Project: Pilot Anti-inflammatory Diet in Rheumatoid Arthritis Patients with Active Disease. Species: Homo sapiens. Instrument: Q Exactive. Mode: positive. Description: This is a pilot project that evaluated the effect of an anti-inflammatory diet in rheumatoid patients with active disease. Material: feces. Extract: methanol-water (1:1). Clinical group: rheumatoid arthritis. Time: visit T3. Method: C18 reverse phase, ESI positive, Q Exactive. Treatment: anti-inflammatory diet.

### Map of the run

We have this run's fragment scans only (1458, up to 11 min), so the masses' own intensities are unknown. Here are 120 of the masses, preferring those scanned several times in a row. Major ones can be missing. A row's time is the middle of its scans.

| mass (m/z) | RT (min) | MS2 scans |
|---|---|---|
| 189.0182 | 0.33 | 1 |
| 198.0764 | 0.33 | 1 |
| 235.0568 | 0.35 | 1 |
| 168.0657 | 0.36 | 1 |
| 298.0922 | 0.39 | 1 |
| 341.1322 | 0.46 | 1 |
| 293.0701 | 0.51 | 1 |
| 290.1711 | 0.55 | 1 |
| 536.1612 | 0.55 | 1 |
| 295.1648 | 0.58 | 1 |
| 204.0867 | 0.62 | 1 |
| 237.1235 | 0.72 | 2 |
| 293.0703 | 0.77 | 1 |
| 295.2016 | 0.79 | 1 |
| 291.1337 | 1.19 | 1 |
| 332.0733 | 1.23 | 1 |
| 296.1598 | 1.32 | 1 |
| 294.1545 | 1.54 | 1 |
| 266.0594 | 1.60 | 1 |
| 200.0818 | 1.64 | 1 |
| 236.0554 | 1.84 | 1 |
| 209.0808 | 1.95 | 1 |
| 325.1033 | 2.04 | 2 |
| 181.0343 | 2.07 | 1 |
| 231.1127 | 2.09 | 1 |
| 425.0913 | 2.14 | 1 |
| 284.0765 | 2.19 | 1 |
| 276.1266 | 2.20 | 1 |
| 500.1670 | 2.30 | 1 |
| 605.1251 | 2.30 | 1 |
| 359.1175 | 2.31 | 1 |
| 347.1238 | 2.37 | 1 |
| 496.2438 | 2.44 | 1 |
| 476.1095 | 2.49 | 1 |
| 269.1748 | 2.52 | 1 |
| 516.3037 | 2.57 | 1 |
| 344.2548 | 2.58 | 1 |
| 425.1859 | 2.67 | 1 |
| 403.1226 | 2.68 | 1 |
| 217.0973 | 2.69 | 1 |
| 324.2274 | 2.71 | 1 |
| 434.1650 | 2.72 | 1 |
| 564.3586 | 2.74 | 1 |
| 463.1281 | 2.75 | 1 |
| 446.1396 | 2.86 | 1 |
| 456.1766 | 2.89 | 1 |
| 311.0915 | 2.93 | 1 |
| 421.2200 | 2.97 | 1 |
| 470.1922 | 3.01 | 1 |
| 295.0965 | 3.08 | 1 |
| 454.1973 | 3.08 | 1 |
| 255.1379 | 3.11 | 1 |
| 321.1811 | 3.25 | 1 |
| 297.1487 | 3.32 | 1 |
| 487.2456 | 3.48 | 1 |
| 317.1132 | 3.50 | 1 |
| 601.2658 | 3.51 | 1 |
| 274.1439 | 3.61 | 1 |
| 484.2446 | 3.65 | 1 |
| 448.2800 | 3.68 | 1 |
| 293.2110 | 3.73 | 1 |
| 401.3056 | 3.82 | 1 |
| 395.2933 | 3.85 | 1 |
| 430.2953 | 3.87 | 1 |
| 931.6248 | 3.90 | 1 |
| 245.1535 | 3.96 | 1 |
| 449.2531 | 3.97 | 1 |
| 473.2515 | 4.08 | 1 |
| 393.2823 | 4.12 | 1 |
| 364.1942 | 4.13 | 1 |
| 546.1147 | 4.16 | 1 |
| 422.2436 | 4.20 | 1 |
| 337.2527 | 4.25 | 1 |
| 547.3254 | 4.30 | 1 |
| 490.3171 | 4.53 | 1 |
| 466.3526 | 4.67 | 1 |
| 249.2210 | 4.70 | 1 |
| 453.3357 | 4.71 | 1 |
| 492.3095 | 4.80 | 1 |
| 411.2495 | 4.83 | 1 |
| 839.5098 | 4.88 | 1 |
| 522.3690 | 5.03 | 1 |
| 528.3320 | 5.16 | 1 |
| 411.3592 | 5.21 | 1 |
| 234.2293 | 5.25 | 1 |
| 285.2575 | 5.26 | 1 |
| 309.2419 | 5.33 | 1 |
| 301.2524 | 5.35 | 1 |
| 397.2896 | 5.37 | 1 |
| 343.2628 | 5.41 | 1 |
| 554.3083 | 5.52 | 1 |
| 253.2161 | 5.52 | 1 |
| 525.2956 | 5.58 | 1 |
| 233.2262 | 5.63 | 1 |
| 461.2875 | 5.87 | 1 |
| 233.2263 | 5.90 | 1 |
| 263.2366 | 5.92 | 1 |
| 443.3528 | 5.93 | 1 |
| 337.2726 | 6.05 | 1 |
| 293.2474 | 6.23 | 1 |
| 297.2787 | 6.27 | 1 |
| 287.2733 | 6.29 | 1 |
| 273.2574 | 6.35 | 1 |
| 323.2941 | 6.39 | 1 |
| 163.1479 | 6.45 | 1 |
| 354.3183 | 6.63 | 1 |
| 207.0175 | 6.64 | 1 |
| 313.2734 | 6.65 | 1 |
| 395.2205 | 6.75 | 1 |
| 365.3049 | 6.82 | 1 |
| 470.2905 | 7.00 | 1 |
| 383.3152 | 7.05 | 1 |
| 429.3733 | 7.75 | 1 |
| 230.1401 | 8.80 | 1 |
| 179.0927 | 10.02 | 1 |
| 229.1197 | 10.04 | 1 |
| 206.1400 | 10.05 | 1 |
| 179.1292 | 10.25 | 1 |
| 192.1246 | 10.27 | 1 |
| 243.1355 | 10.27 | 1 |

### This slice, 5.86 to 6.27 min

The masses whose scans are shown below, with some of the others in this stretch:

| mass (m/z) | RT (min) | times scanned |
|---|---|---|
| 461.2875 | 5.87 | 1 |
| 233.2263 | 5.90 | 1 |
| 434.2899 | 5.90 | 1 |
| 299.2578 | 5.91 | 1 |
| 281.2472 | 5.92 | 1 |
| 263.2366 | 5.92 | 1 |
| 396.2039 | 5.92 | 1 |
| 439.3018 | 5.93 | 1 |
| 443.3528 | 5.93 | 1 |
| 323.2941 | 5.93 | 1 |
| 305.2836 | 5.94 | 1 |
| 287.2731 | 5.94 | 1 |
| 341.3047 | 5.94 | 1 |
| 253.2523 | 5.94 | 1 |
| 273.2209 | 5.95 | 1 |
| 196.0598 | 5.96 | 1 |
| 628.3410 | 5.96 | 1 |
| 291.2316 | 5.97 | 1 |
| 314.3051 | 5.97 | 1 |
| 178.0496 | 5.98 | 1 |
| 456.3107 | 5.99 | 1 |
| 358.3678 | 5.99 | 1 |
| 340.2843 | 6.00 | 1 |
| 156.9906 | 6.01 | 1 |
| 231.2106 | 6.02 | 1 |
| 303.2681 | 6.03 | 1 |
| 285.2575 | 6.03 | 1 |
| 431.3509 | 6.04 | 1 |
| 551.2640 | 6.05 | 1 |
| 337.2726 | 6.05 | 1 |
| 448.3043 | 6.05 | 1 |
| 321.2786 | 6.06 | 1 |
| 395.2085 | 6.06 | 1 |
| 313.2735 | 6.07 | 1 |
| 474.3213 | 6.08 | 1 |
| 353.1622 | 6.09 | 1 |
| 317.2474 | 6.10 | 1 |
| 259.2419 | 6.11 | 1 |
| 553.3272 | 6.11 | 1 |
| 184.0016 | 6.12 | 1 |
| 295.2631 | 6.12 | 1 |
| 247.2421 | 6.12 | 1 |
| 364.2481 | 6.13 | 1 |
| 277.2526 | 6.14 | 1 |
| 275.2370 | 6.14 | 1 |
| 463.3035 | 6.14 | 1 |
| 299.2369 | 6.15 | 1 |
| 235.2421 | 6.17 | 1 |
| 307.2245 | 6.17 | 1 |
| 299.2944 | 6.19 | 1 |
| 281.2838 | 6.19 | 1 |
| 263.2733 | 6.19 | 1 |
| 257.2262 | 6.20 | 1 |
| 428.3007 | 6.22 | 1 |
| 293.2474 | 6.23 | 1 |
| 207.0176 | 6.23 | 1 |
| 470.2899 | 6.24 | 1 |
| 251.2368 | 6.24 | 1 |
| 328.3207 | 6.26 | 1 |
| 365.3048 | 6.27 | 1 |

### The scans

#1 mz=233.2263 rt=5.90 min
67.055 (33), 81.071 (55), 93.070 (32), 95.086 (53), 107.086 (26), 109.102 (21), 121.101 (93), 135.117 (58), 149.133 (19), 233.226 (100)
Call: The ion is C17H29+.
Peak formulas, by exact mass:
m/z 233.226 precursor
m/z 149.133 C11H17+ (C6H12 lost)
m/z 135.117 C10H15+ (C7H14 lost)
m/z 121.101 C9H13+
m/z 109.102 C8H13+
m/z 107.086 C8H11+
m/z 95.086 C7H11+
m/z 93.070 C7H9+
m/z 81.071 C6H9+
m/z 67.055 C5H7+

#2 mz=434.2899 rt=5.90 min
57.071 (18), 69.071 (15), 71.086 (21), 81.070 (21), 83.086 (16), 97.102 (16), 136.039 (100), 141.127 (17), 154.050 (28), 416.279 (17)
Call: The ion is C25H40NO5+.
Peak formulas, by exact mass:
m/z 416.279 C25H38NO4+ (H2O lost)
m/z 154.050 C7H8NO3+
m/z 141.127 C9H17O+
m/z 136.039 C7H6NO2+
m/z 97.102 C7H13+
m/z 83.086 C6H11+
m/z 81.070 C6H9+
m/z 71.086 C5H11+
m/z 69.071 C5H9+
m/z 57.071 C4H9+

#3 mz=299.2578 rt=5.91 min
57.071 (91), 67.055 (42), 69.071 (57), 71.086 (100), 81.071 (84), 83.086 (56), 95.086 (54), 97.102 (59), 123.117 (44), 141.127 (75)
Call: Ion C18H35O3+, likely [M+H]+ of C18H34O3; structure open.
Peak formulas, by exact mass:
m/z 141.127 C9H17O+
m/z 123.117 C9H15+
m/z 97.102 C7H13+
m/z 95.086 C7H11+
m/z 83.086 C6H11+
m/z 81.071 C6H9+
m/z 71.086 C5H11+
m/z 69.071 C5H9+
m/z 67.055 C5H7+
m/z 57.071 C4H9+

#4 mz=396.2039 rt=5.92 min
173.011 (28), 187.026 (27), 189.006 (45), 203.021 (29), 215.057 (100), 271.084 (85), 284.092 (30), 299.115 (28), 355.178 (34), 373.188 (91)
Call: Likely metal adduct ion.

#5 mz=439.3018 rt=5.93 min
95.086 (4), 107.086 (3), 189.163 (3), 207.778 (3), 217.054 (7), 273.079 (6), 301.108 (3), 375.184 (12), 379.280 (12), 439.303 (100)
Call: Precursor loses C2H4O2 to 379.280. Low-mass fragments fit 107.086 C8H11+, 95.086 C7H11+.

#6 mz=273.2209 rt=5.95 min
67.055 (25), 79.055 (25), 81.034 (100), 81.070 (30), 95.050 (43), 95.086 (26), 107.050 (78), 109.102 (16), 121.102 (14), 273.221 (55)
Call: The ion is C19H29O+.
Peak formulas, by exact mass:
m/z 273.221 precursor
m/z 121.102 C9H13+
m/z 109.102 C8H13+
m/z 107.050 C7H7O+
m/z 95.086 C7H11+
m/z 95.050 C6H7O+
m/z 81.070 C6H9+
m/z 81.034 C5H5O+
m/z 79.055 C6H7+
m/z 67.055 C5H7+

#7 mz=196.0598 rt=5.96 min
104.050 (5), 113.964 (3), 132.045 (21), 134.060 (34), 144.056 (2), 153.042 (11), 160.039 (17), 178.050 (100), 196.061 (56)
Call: Ion C9H10NO4+, likely [M+H]+ of C9H9NO4; structure open.
Peak formulas, by exact mass:
m/z 196.061 precursor
m/z 178.050 C9H8NO3+ (H2O lost)
m/z 160.039 C9H6NO2+ (2 H2O lost)
m/z 153.042 C7H7NO3+•
m/z 134.060 C8H8NO+ (CH2O3 lost)
m/z 132.045 C8H6NO+ (CH2O2 + H2O lost)
m/z 104.050 C7H6N+ (C2H4O4 lost)
Structure candidates for C9H9NO4 [M+H]+, most likely first:
N-Acetyl Mesalazine, CC(=O)Nc1ccc(O)c(C(=O)O)c1 0.13
something else 0.87

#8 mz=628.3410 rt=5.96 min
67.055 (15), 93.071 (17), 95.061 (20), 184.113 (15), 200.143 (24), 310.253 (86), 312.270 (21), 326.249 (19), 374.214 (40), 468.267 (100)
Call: Low-mass fragments fit 95.061 C5H7N2+, 93.071 C7H9+.

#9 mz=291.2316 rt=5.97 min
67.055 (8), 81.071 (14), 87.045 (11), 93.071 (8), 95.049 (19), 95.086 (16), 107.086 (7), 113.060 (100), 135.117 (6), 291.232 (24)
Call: The ion is C19H31O2+.
Peak formulas, by exact mass:
m/z 291.232 precursor
m/z 135.117 C10H15+
m/z 113.060 C6H9O2+
m/z 107.086 C8H11+
m/z 95.086 C7H11+
m/z 95.049 C6H7O+
m/z 93.071 C7H9+
m/z 87.045 C4H7O2+
m/z 81.071 C6H9+
m/z 67.055 C5H7+

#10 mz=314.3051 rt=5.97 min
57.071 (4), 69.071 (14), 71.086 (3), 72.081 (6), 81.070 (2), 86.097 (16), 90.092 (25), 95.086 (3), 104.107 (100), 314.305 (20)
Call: The ion is C19H40NO2+.
Peak formulas, by exact mass:
m/z 314.305 precursor
m/z 104.107 C5H14NO+
m/z 90.092 C4H12NO+
m/z 86.097 C5H12N+
m/z 72.081 C4H10N+
m/z 69.071 C5H9+
m/z 57.071 C4H9+

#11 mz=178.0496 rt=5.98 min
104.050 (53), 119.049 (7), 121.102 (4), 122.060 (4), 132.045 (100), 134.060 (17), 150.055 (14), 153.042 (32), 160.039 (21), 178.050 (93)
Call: The ion is C9H8NO3+.
Peak formulas, by exact mass:
m/z 178.050 precursor
m/z 160.039 C9H6NO2+ (H2O lost)
m/z 153.042 C7H7NO3+•
m/z 150.055 C8H8NO2+ (CO lost)
m/z 134.060 C8H8NO+ (CO2 lost)
m/z 132.045 C8H6NO+ (CH2O2 lost)
m/z 122.060 C7H8NO+ (C2O2 lost)
m/z 119.049 C8H7O+ (CHNO2 lost)
m/z 104.050 C7H6N+ (C2H2O3 lost)

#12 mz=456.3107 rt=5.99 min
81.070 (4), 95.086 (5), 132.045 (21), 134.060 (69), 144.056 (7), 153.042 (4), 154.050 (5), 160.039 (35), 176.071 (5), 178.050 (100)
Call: The ion is C28H42NO4+.
Peak formulas, by exact mass:
m/z 178.050 C9H8NO3+
m/z 176.071 C10H10NO2+
m/z 160.039 C9H6NO2+
m/z 154.050 C7H8NO3+
m/z 134.060 C8H8NO+
m/z 132.045 C8H6NO+
m/z 95.086 C7H11+

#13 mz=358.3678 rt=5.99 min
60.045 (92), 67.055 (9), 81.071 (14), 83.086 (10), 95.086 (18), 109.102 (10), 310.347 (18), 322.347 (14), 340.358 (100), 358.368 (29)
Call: Ion C22H48NO2+, likely [M+H]+ of C22H47NO2; structure open.
Peak formulas, by exact mass:
m/z 358.368 precursor
m/z 340.358 C22H46NO+ (H2O lost)
m/z 322.347 C22H44N+ (2 H2O lost)
m/z 310.347 C21H44N+ (CH4O2 lost)
m/z 109.102 C8H13+
m/z 95.086 C7H11+
m/z 83.086 C6H11+
m/z 81.071 C6H9+
m/z 67.055 C5H7+
m/z 60.045 C2H6NO+

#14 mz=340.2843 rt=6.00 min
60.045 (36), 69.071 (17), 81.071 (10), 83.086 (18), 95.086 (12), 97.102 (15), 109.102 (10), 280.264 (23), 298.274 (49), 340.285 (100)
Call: Ion C20H38NO3+, likely [M+H]+ of C20H37NO3; structure open.
Peak formulas, by exact mass:
m/z 340.285 precursor
m/z 298.274 C18H36NO2+ (C2H2O lost)
m/z 280.264 C18H34NO+ (C2H4O2 lost)
m/z 109.102 C8H13+
m/z 97.102 C7H13+
m/z 95.086 C7H11+
m/z 83.086 C6H11+
m/z 81.071 C6H9+
m/z 69.071 C5H9+
m/z 60.045 C2H6NO+

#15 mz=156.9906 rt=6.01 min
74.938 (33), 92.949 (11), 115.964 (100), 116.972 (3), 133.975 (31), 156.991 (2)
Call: Likely inorganic or metal-containing ion.

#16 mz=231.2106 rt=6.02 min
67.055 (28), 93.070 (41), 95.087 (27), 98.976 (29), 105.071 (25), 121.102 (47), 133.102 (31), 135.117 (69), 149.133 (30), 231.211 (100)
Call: The ion is C17H27+.
Peak formulas, by exact mass:
m/z 231.211 precursor
m/z 149.133 C11H17+ (C6H10 lost)
m/z 135.117 C10H15+ (C7H12 lost)
m/z 133.102 C10H13+ (C7H14 lost)
m/z 121.102 C9H13+
m/z 105.071 C8H9+
m/z 95.087 C7H11+
m/z 93.070 C7H9+
m/z 67.055 C5H7+
Structure candidates for C17H28O [M+H-H2O]+, most likely first:
OC1(C2CCC3CCCCC3C2)C2CCCCC21 0.11
8-(cyclohepten-1-yl)spiro[4.5]decan-8-ol, OC1(C2=CCCCCC2)CCC2(CCCC2)CC1 0.05
di(cycloocten-1-yl)methanol, OC(C1=CCCCCCC1)C1=CCCCCCC1 0.04
something else 0.80

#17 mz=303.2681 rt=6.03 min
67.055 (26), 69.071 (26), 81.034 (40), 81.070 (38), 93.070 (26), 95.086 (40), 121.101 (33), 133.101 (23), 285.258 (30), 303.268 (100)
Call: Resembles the [M+H-H2O]+ spectrum of FA 20:3 (m/z 289.2526); the precursor differs by +CH2. Ion formula C21H35O+. Probably one more CH2 (methylated form or homolog); the site is not known. The formula is firmer than the structure.
Peak formulas, by exact mass:
m/z 303.268 precursor
m/z 285.258 C21H33+ (H2O lost)
m/z 133.101 C10H13+
m/z 121.101 C9H13+
m/z 95.086 C7H11+
m/z 93.070 C7H9+
m/z 81.070 C6H9+
m/z 69.071 C5H9+
m/z 67.055 C5H7+

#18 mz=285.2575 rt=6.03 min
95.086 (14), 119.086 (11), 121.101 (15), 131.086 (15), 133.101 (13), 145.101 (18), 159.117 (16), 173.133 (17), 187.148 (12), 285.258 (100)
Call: The ion is C21H33+.
Peak formulas, by exact mass:
m/z 285.258 precursor
m/z 187.148 C14H19+ (C7H14 lost)
m/z 173.133 C13H17+
m/z 159.117 C12H15+
m/z 145.101 C11H13+
m/z 133.101 C10H13+
m/z 131.086 C10H11+
m/z 121.101 C9H13+
m/z 119.086 C9H11+
m/z 95.086 C7H11+

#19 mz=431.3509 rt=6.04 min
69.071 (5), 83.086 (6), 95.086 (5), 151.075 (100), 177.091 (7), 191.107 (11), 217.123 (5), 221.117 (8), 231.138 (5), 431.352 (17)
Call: The ion is C28H47O3+.
Peak formulas, by exact mass:
m/z 431.352 precursor
m/z 231.138 C15H19O2+
m/z 221.117 C13H17O3+
m/z 217.123 C14H17O2+
m/z 191.107 C12H15O2+
m/z 177.091 C11H13O2+
m/z 151.075 C9H11O2+
m/z 95.086 C7H11+
m/z 83.086 C6H11+
m/z 69.071 C5H9+

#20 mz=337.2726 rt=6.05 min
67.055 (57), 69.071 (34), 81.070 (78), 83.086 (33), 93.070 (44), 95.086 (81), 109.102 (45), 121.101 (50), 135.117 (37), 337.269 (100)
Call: Low-mass fragments fit 135.117 C10H15+, 121.101 C9H13+, 109.102 C8H13+, 95.086 C7H11+, 93.070 C7H9+, 83.086 C6H11+, 81.070 C6H9+, 69.071 C5H9+, 67.055 C5H7+. Formula candidates: C21H37O3+ 0.49.

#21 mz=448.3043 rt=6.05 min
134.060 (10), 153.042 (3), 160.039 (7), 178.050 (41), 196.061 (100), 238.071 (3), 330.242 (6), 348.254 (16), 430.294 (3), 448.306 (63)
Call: The ion is C26H42NO5+.
Peak formulas, by exact mass:
m/z 448.306 precursor
m/z 348.254 C21H34NO3+
m/z 330.242 C21H32NO2+
m/z 196.061 C9H10NO4+
m/z 178.050 C9H8NO3+
m/z 160.039 C9H6NO2+
m/z 134.060 C8H8NO+

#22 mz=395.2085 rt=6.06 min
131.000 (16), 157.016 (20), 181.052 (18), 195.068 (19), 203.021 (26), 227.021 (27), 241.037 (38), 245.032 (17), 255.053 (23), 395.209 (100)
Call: Likely metal adduct ion.

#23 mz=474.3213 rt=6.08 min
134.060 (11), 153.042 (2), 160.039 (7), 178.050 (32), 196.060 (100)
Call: Ion formula probably C28H44NO5+. Another ion of the same compound would help confirm this.
Peak formulas, by exact mass:
m/z 196.060 C9H10NO4+
m/z 178.050 C9H8NO3+
m/z 160.039 C9H6NO2+
m/z 134.060 C8H8NO+

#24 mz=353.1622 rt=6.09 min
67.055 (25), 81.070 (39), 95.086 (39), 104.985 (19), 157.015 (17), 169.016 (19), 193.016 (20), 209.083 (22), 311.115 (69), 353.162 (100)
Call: Precursor loses C3H6 to 311.115. Formula candidates: C16H22FN4O4+ 0.79; C17H26N2O4P+ 0.21. If right, neutral C16H21FN4O4, [M+H]+. Assuming C16H22FN4O4+: fragments: 311.115 C13H16FN4O4+, 209.083 C9H10FN4O+, 169.016 C5H2FN4O2+, 157.015 C4H2FN4O2+, 95.086 C7H11+, 81.070 C6H9+, 67.055 C5H7+.

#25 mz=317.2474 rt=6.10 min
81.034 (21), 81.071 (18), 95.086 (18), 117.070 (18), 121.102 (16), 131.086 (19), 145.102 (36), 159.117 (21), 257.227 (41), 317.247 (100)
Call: The ion is C21H33O2+.
Peak formulas, by exact mass:
m/z 317.247 precursor
m/z 257.227 C19H29+ (C2H4O2 lost)
m/z 159.117 C12H15+
m/z 145.102 C11H13+
m/z 131.086 C10H11+
m/z 121.102 C9H13+
m/z 117.070 C9H9+
m/z 95.086 C7H11+
m/z 81.071 C6H9+
m/z 81.034 C5H5O+

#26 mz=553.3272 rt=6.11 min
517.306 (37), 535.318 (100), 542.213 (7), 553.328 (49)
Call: The ion is C32H45N2O6+.
Peak formulas, by exact mass:
m/z 553.328 precursor
m/z 535.318 C32H43N2O5+ (H2O lost)
m/z 517.306 C32H41N2O4+ (2 H2O lost)

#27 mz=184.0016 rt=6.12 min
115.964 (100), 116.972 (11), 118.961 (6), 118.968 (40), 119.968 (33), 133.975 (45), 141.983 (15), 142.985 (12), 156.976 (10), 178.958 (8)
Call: Likely inorganic or metal-containing ion.

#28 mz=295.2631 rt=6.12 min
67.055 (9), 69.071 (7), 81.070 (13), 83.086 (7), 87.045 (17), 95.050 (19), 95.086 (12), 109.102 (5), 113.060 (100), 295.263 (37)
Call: The ion is C19H35O2+.
Peak formulas, by exact mass:
m/z 295.263 precursor
m/z 113.060 C6H9O2+
m/z 109.102 C8H13+
m/z 95.086 C7H11+
m/z 95.050 C6H7O+
m/z 87.045 C4H7O2+
m/z 83.086 C6H11+
m/z 81.070 C6H9+
m/z 69.071 C5H9+
m/z 67.055 C5H7+

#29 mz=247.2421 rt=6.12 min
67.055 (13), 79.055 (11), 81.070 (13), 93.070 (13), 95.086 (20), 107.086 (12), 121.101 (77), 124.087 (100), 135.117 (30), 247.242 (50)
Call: The ion is C18H31+.
Peak formulas, by exact mass:
m/z 247.242 precursor
m/z 135.117 C10H15+
m/z 121.101 C9H13+
m/z 107.086 C8H11+
m/z 95.086 C7H11+
m/z 93.070 C7H9+
m/z 81.070 C6H9+
m/z 79.055 C6H7+
m/z 67.055 C5H7+
Structure candidates, most likely first:
octadeca-7,9,12-trien-6-ol, CCCCCC=CCC=CC=CC(O)CCCCC as [M+H-H2O]+ 0.16
octadeca-9,12,15-trien-8-ol, CCC=CCC=CCC=CC(O)CCCCCCC as [M+H-H2O]+ 0.08
octadeca-3,6,9,12-tetraene, CCC=CCC=CCC=CCC=CCCCCC as [M+H]+ 0.06
something else 0.70

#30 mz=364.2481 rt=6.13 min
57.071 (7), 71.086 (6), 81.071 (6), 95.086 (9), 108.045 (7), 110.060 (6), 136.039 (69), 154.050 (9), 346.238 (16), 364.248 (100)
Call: The ion is C21H34NO4+. Likely class: Benzene and substituted derivatives.
Peak formulas, by exact mass:
m/z 364.248 precursor
m/z 346.238 C21H32NO3+ (H2O lost)
m/z 154.050 C7H8NO3+
m/z 136.039 C7H6NO2+
m/z 110.060 C6H8NO+
m/z 108.045 C6H6NO+
m/z 95.086 C7H11+
m/z 81.071 C6H9+
m/z 71.086 C5H11+
m/z 57.071 C4H9+

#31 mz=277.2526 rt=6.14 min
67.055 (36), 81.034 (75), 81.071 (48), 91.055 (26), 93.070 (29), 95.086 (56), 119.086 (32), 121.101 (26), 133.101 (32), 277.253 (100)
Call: The ion is C19H33O+.
Peak formulas, by exact mass:
m/z 277.253 precursor
m/z 133.101 C10H13+
m/z 121.101 C9H13+
m/z 119.086 C9H11+
m/z 95.086 C7H11+
m/z 93.070 C7H9+
m/z 91.055 C7H7+
m/z 81.071 C6H9+
m/z 81.034 C5H5O+
m/z 67.055 C5H7+

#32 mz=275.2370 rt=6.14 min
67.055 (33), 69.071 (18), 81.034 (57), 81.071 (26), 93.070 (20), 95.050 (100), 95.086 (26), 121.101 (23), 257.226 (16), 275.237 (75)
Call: The ion is C19H31O+.
Peak formulas, by exact mass:
m/z 275.237 precursor
m/z 257.226 C19H29+ (H2O lost)
m/z 121.101 C9H13+
m/z 95.086 C7H11+
m/z 95.050 C6H7O+
m/z 93.070 C7H9+
m/z 81.071 C6H9+
m/z 81.034 C5H5O+
m/z 69.071 C5H9+
m/z 67.055 C5H7+

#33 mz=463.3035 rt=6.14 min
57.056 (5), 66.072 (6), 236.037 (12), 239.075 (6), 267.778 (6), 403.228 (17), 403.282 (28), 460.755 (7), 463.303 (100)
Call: Ion formula probably C25H44NaO6+. This scan alone may not settle the call.

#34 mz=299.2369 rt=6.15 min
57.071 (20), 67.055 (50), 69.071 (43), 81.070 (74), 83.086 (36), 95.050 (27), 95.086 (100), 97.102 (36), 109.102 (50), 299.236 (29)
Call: Ion formula probably C21H31O+.
Peak formulas, by exact mass:
m/z 299.236 precursor
m/z 109.102 C8H13+
m/z 97.102 C7H13+
m/z 95.086 C7H11+
m/z 95.050 C6H7O+
m/z 83.086 C6H11+
m/z 81.070 C6H9+
m/z 69.071 C5H9+
m/z 67.055 C5H7+
m/z 57.071 C4H9+

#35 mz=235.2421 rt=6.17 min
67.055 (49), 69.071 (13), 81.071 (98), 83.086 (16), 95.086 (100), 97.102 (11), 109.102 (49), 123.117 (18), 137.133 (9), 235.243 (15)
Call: The ion is C17H31+.
Peak formulas, by exact mass:
m/z 235.243 precursor
m/z 137.133 C10H17+ (C7H14 lost)
m/z 123.117 C9H15+
m/z 109.102 C8H13+
m/z 97.102 C7H13+
m/z 95.086 C7H11+
m/z 83.086 C6H11+
m/z 81.071 C6H9+
m/z 69.071 C5H9+
m/z 67.055 C5H7+
Structure candidates, most likely first:
heptadeca-8,10-dien-7-ol, CCCCCCC=CC=CC(O)CCCCCC as [M+H-H2O]+ 0.14
heptadeca-9,11-dien-8-ol, CCCCCC=CC=CC(O)CCCCCCC as [M+H-H2O]+ 0.14
heptadeca-7,9-dien-6-ol, CCCCCCCC=CC=CC(O)CCCCC as [M+H-H2O]+ 0.13
3Z,6Z,9Z-Heptadecatriene, CCC=CCC=CCC=CCCCCCCC as [M+H]+ 0.08
something else 0.51

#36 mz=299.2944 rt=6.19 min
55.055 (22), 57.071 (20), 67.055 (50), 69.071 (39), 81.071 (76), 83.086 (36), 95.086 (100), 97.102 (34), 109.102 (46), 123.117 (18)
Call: Ion C19H39O2+, likely [M+H]+ of C19H38O2; structure open.
Peak formulas, by exact mass:
m/z 123.117 C9H15+
m/z 109.102 C8H13+
m/z 97.102 C7H13+
m/z 95.086 C7H11+
m/z 83.086 C6H11+
m/z 81.071 C6H9+
m/z 69.071 C5H9+
m/z 67.055 C5H7+
m/z 57.071 C4H9+
m/z 55.055 C4H7+
Structure candidates for C19H38O2 [M+H]+, most likely first:
nonadec-10-ene-1,2-diol, CCCCCCCCC=CCCCCCCCC(O)CO 0.07
10-hydroxynonadecan-2-one, CCCCCCCCCC(O)CCCCCCCC(C)=O 0.05
something else 0.88

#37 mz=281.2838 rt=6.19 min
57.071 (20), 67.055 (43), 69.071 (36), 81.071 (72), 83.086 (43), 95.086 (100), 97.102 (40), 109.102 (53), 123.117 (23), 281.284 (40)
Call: Elutes with scan 36, and the two masses fit one molecule, C19H38O2, as [M+H]+ there and [M+H-H2O]+ here. So this ion is probably C19H37O+.
Peak formulas, by exact mass:
m/z 281.284 precursor
m/z 123.117 C9H15+
m/z 109.102 C8H13+
m/z 97.102 C7H13+
m/z 95.086 C7H11+
m/z 83.086 C6H11+
m/z 81.071 C6H9+
m/z 69.071 C5H9+
m/z 67.055 C5H7+
m/z 57.071 C4H9+

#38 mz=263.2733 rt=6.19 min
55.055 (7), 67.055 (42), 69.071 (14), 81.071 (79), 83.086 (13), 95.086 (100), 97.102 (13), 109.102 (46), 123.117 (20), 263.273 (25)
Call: Appears at about the same time as scan 36, and the two masses fit one molecule, C19H38O2, as [M+H]+ there and [M+H-2H2O]+ here. That would make the ion C19H35+.
Peak formulas, by exact mass:
m/z 263.273 precursor
m/z 123.117 C9H15+
m/z 109.102 C8H13+
m/z 97.102 C7H13+
m/z 95.086 C7H11+
m/z 83.086 C6H11+
m/z 81.071 C6H9+
m/z 69.071 C5H9+
m/z 67.055 C5H7+
m/z 55.055 C4H7+

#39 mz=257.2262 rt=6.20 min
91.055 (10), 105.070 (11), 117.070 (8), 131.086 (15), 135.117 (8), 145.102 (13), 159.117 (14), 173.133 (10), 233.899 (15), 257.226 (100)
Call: The ion is C19H29+.
Peak formulas, by exact mass:
m/z 257.226 precursor
m/z 173.133 C13H17+ (C6H12 lost)
m/z 159.117 C12H15+ (C7H14 lost)
m/z 145.102 C11H13+
m/z 135.117 C10H15+
m/z 131.086 C10H11+
m/z 117.070 C9H9+
m/z 105.070 C8H9+
m/z 91.055 C7H7+
Structure candidates for C19H30O [M+H-H2O]+, most likely first:
nonadeca-4,8,10,13,16-pentaen-7-ol, CCC=CCC=CCC=CC=CC(O)CC=CCCC 0.17
CCC=CCC(O)C=CC=CCC=CCC=CCCC (in silico) 0.07
something else 0.76

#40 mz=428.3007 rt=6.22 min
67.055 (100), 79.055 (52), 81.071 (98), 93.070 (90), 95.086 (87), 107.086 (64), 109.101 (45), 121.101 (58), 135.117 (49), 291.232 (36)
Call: Ion C23H42NO6+, likely [M+NH4]+ of C23H38O6; structure open.
Peak formulas, by exact mass:
m/z 291.232 C19H31O2+
m/z 135.117 C10H15+
m/z 121.101 C9H13+
m/z 109.101 C8H13+
m/z 107.086 C8H11+
m/z 95.086 C7H11+
m/z 93.070 C7H9+
m/z 81.071 C6H9+
m/z 79.055 C6H7+
m/z 67.055 C5H7+

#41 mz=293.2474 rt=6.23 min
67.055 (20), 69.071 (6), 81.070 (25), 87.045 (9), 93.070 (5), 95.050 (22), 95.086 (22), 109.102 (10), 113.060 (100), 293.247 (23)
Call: The ion is C19H33O2+.
Peak formulas, by exact mass:
m/z 293.247 precursor
m/z 113.060 C6H9O2+
m/z 109.102 C8H13+
m/z 95.086 C7H11+
m/z 95.050 C6H7O+
m/z 93.070 C7H9+
m/z 87.045 C4H7O2+
m/z 81.070 C6H9+
m/z 69.071 C5H9+
m/z 67.055 C5H7+

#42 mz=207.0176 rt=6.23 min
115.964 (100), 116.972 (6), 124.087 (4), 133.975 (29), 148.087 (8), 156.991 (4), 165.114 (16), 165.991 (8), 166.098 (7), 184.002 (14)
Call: No annotation.

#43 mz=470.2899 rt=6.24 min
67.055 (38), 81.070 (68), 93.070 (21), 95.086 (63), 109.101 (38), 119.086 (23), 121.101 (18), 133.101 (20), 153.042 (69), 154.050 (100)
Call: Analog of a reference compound (CC(Nc1cc(C(=O)O)ccc1O)C1CCC2C3CCC4CC(O)CCC4(C)C3CCC12C); mass difference +13.9793, +O -H2. Formula C28H39NO5, [M+H]+. The formula is firmer than the structure.
Peak formulas, by exact mass:
m/z 154.050 C7H8NO3+
m/z 133.101 C10H13+
m/z 121.101 C9H13+
m/z 119.086 C9H11+
m/z 109.101 C8H13+
m/z 95.086 C7H11+
m/z 93.070 C7H9+
m/z 81.070 C6H9+
m/z 67.055 C5H7+

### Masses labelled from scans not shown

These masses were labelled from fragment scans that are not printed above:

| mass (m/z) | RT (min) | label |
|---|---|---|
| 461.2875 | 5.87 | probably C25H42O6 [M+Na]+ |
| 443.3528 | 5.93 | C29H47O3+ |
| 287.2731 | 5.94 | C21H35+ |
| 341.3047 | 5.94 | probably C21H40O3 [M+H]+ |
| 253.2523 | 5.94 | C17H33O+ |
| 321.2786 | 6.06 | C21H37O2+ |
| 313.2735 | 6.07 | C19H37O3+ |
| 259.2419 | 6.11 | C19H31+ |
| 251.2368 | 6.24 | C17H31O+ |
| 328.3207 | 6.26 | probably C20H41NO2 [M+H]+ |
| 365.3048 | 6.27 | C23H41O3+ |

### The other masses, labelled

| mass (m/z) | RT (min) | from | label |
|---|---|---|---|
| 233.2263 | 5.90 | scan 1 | C17H29+ |
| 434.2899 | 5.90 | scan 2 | C25H40NO5+ |
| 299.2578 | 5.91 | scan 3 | probably C18H34O3 [M+H]+ |
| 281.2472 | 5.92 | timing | probably [M+H-H2O]+ of the molecule that gives 299.2578 (C18H34O3) |
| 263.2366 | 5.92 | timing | probably [M+H-2H2O]+ of the molecule that gives 299.2578 (C18H34O3) |
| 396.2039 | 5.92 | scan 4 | probably a metal adduct ion |
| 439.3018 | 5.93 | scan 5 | no label |
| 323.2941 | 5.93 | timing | probably [M+H-H2O]+ of the molecule that gives 341.3047 (C21H40O3) |
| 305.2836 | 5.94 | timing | probably [M+H-2H2O]+ of the molecule that gives 341.3047 (C21H40O3) |
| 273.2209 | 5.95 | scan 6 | C19H29O+ |
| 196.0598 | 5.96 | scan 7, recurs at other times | probably C9H9NO4 [M+H]+ (perhaps background, or a peak's tail) |
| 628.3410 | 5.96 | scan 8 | no label |
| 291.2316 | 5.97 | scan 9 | C19H31O2+ |
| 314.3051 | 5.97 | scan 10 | C19H40NO2+ |
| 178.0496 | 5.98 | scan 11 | C9H8NO3+ |
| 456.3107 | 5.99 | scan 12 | C28H42NO4+ |
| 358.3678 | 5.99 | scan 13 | probably C22H47NO2 [M+H]+ |
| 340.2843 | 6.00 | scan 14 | probably C20H37NO3 [M+H]+ |
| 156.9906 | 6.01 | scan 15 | probably an inorganic or metal-containing ion |
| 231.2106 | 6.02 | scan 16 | C17H27+ |
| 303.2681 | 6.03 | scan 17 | C21H35O+ |
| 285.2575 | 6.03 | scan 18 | C21H33+ |
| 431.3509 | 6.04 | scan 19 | C28H47O3+ |
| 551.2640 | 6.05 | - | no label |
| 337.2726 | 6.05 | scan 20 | no label |
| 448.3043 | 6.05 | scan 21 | C26H42NO5+ |
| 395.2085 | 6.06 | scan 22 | probably a metal adduct ion |
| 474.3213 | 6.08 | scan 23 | tentatively C28H44NO5+ |
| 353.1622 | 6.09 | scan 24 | no label |
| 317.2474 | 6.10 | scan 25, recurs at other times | C21H33O2+ (perhaps background, or a peak's tail) |
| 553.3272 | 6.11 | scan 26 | C32H45N2O6+ |
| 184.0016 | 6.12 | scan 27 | probably an inorganic or metal-containing ion |
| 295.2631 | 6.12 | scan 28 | C19H35O2+ |
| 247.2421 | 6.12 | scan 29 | C18H31+ |
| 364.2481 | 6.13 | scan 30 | C21H34NO4+ |
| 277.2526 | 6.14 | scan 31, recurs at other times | C19H33O+ (perhaps background, or a peak's tail) |
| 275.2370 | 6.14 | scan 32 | C19H31O+ |
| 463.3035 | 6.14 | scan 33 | tentatively C25H44NaO6+ |
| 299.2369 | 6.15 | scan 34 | tentatively C21H31O+ |
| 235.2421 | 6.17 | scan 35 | C17H31+ |
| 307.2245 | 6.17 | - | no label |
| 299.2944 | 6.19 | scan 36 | probably C19H38O2 [M+H]+ |
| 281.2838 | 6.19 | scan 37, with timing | probably [M+H-H2O]+ of the molecule that gives 299.2944 (C19H38O2) |
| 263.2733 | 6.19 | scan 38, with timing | probably [M+H-2H2O]+ of the molecule that gives 299.2944 (C19H38O2) |
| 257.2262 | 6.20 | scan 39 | C19H29+ |
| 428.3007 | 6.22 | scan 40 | probably C23H38O6 [M+NH4]+ |
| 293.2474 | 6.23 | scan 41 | C19H33O2+ |
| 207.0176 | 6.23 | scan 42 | no label |
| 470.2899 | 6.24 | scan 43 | probably C28H39NO5 [M+H]+ |

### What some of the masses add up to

- At 5.91 min, 3 masses probably come from one molecule, C18H34O3: 299.2578 [M+H]+, 281.2472 [M+H-H2O]+ and 263.2366 [M+H-2H2O]+.
- At 5.94 min, 3 masses probably come from one molecule, C21H40O3: 341.3047 [M+H]+, 323.2941 [M+H-H2O]+ and 305.2836 [M+H-2H2O]+.
- At 6.19 min, 3 masses probably come from one molecule, C19H38O2: 299.2944 [M+H]+, 281.2838 [M+H-H2O]+ and 263.2733 [M+H-2H2O]+.